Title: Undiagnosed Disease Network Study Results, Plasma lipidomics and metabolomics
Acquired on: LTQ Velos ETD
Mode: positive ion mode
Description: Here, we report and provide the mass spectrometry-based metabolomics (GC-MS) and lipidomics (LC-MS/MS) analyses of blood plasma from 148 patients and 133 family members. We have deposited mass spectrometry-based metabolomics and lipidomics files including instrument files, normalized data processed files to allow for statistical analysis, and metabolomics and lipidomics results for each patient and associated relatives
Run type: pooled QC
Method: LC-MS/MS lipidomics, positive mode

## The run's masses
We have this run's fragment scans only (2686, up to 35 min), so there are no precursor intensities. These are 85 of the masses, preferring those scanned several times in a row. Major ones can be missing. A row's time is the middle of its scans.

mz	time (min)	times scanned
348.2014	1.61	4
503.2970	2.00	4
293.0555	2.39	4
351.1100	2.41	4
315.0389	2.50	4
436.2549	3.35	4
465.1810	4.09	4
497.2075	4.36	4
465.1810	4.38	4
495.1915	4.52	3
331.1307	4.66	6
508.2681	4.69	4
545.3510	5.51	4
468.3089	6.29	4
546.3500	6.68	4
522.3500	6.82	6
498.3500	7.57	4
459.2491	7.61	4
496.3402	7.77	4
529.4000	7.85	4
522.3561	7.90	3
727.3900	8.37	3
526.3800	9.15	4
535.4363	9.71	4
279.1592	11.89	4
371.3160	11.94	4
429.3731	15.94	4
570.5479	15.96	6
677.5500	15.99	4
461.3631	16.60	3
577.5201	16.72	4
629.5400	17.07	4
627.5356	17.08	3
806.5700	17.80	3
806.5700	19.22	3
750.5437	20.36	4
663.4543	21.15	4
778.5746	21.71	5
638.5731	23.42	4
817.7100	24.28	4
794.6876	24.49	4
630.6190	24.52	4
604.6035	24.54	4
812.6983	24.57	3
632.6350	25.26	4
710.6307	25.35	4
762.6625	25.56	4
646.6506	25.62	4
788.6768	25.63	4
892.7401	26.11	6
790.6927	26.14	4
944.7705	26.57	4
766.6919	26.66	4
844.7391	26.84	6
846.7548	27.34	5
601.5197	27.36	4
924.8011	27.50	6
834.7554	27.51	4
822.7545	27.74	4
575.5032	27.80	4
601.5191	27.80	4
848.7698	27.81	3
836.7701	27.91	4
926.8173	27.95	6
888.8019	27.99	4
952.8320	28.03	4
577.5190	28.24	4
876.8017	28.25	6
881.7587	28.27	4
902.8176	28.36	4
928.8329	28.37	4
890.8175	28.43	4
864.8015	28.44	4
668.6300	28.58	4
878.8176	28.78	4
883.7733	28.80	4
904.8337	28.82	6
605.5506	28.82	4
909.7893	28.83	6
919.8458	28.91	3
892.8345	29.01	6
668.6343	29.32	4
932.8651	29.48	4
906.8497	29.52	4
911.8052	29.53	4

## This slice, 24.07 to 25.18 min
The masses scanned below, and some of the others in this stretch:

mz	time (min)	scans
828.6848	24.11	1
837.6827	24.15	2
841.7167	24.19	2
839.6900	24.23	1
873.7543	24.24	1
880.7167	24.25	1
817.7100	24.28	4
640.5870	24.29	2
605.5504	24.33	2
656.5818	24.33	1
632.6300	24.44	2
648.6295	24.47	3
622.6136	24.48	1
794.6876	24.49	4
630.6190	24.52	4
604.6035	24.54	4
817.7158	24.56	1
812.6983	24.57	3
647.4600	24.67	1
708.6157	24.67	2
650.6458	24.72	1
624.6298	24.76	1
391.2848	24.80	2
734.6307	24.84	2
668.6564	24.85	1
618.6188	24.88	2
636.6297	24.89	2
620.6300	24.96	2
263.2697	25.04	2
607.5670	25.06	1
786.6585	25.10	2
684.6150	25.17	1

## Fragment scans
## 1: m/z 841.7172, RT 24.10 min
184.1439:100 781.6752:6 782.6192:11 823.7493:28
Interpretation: Tentative composition C49H98N2O6P+. A better scan would help confirm this. Much of the strong signal is not assigned to this ion.

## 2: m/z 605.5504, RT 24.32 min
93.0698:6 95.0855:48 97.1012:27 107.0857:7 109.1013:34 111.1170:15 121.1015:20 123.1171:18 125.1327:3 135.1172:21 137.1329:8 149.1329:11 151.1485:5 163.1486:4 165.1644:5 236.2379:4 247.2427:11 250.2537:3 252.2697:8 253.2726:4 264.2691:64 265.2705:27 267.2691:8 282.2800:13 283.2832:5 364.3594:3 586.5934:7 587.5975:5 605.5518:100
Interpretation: Tentative composition C39H73O4+. Likely class: Glycerolipids. A better scan would help confirm this.
Annotated peaks:
  93.0698 = C7H9+
  95.0855 = C7H11+
  97.1012 = C7H13+
  107.0857 = C8H11+
  109.1013 = C8H13+
  111.1170 = C8H15+
  121.1015 = C9H13+
  123.1171 = C9H15+
  125.1327 = C9H17+
  135.1172 = C10H15+
  137.1329 = C10H17+
  149.1329 = C11H17+
  151.1485 = C11H19+
  163.1486 = C12H19+
  165.1644 = C12H21+
  247.2427 = C18H31+
  267.2691 = C18H35O+
  605.5518 = C39H73O4+ precursor

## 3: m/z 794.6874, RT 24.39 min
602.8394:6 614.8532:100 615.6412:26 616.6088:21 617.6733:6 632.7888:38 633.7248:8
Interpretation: Ion formula C48H92NO7+; adduct and structure open. A better scan would help confirm this. Much of the strong signal is not assigned to this ion.

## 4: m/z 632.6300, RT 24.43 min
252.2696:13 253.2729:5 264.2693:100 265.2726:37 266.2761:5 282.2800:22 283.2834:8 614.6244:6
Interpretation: Likely inorganic or metal-containing ion. A better scan would help confirm this.

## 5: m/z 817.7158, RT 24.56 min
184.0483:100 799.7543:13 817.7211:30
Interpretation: Ion formula C47H98N2O6P+; adduct and structure open. A better scan would help confirm this.

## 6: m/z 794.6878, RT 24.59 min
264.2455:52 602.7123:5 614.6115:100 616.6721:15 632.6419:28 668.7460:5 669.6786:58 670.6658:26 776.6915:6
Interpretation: Tentatively the lipid HexCer 42:1;O2 (C48H93NO8, [M+H-H2O]+).
Annotated peaks:
  614.6115 = C38H80NO4+
  669.6786 = C43H89O4+
  670.6658 = C46H86O2+•

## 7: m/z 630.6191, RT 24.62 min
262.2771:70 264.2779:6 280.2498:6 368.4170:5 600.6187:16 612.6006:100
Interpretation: Tentative composition C42H80NO2+. A better scan would help confirm this.

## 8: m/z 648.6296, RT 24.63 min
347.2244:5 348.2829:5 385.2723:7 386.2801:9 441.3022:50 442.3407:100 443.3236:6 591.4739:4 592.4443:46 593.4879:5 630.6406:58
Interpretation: Ion formula C42H82NO3+; adduct and structure open. A better scan would help confirm this.

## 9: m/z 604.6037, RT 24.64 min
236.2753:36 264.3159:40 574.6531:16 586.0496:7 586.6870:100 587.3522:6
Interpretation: Ion formula C40H78NO2+; adduct and structure open. A better scan would help confirm this. Much of the strong signal is not assigned to this ion.

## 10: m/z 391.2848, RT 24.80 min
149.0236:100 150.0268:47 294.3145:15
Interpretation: Likely formula C24H38O4 ([M+H]+, ion C24H39O4+). Likely class: Benzene and substituted derivatives.
Annotated peaks:
  149.0236 = C8H5O3+
Structure candidates for C24H38O4 [M+H]+, most likely first:
  6% Dioctyl Phthalate, CCCCCCCCOC(=O)c1ccccc1C(=O)OCCCCCCCC
  4% Diisooctyl phthalate, CC(C)CCCCCOC(=O)c1ccccc1C(=O)OCCCCCC(C)C
  4% Di-n-2-propylpentylphthalate, CCCC(CCC)COC(=O)c1ccccc1C(=O)OCC(CCC)CCC
  86% none of these

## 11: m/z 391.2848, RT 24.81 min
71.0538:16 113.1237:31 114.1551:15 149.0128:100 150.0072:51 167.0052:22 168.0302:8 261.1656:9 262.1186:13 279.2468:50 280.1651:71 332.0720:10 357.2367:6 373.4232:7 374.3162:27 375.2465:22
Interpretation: Ion formula C24H39O4+; adduct and structure open. A better scan would help confirm this. Much of the strong signal is not assigned to this ion.

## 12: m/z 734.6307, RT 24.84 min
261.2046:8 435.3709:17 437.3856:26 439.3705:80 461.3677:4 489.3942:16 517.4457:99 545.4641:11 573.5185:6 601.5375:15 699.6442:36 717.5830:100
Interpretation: Tentative composition C45H84NO6+. A better scan would help confirm this. Much of the strong signal is not assigned to this ion.

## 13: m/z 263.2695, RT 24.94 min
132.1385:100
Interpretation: Tentative composition C14H35N2O2+.
Annotated peaks:
  132.1385 = C7H18NO+

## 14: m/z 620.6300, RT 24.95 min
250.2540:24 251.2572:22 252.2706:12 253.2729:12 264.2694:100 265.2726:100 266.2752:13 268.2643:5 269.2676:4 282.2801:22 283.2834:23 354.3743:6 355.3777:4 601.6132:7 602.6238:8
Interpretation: Likely inorganic or metal-containing ion. A better scan would help confirm this.

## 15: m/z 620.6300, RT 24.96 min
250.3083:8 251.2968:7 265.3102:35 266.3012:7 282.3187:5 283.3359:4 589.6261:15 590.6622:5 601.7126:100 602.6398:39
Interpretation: Likely inorganic or metal-containing ion. A better scan would help confirm this.

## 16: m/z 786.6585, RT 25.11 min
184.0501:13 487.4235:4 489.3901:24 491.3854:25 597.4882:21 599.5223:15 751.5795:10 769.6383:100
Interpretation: Likely formula C49H84O6 ([M+NH4]+, ion C49H88NO6+). Likely class: Glycerolipids. A better scan would help confirm this.
Annotated peaks:
  597.4882 = C39H65O4+
  769.6383 = C49H85O6+

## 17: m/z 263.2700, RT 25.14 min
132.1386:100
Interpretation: Tentative composition C14H35N2O2+.
Annotated peaks:
  132.1386 = C7H18NO+

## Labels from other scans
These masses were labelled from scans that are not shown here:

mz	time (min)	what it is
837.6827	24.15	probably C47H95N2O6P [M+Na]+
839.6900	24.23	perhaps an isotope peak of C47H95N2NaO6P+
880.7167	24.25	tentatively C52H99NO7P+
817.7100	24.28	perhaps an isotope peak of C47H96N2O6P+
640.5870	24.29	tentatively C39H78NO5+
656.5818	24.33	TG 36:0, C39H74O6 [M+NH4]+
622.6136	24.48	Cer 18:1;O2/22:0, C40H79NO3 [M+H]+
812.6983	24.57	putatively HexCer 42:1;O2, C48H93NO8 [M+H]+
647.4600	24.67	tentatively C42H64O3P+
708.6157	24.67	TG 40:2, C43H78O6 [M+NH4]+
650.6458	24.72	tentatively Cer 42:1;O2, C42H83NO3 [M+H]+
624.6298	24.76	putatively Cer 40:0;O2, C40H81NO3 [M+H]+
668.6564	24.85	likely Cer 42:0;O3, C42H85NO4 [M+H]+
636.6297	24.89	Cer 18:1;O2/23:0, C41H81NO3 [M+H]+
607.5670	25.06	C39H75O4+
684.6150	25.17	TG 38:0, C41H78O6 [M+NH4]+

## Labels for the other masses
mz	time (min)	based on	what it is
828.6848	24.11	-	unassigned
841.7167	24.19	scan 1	tentatively C49H98N2O6P+ (the spectrum may be mixed)
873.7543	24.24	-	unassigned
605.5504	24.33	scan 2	tentatively C39H73O4+
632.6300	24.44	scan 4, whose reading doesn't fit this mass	unassigned
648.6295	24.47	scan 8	probably C42H82NO3+
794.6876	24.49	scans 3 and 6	tentatively HexCer 42:1;O2, C48H93NO8 [M+H-H2O]+
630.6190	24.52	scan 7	tentatively C42H80NO2+
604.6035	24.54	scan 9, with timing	probably [M+H-H2O]+ of the molecule that gives 622.6136 (Cer 18:1;O2/22:0)
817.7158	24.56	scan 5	probably C47H98N2O6P+
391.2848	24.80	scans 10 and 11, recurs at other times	probably C24H38O4 [M+H]+ (perhaps background, or a peak's tail)
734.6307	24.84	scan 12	tentatively C45H84NO6+ (the spectrum may be mixed)
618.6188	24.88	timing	probably [M+H-H2O]+ of the molecule that gives 636.6297 (Cer 18:1;O2/23:0)
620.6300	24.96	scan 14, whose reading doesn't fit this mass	unassigned
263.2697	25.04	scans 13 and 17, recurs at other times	tentatively C14H35N2O2+ (perhaps background, or a peak's tail)
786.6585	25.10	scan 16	probably C49H84O6 [M+NH4]+

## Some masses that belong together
- At 24.48 min, 2 masses probably come from one molecule, Cer 18:1;O2/22:0 (C40H79NO3): 622.6136 [M+H]+ and 604.6035 [M+H-H2O]+.
- At 24.89 min, 2 masses probably come from one molecule, Cer 18:1;O2/23:0 (C41H81NO3): 636.6297 [M+H]+ and 618.6188 [M+H-H2O]+.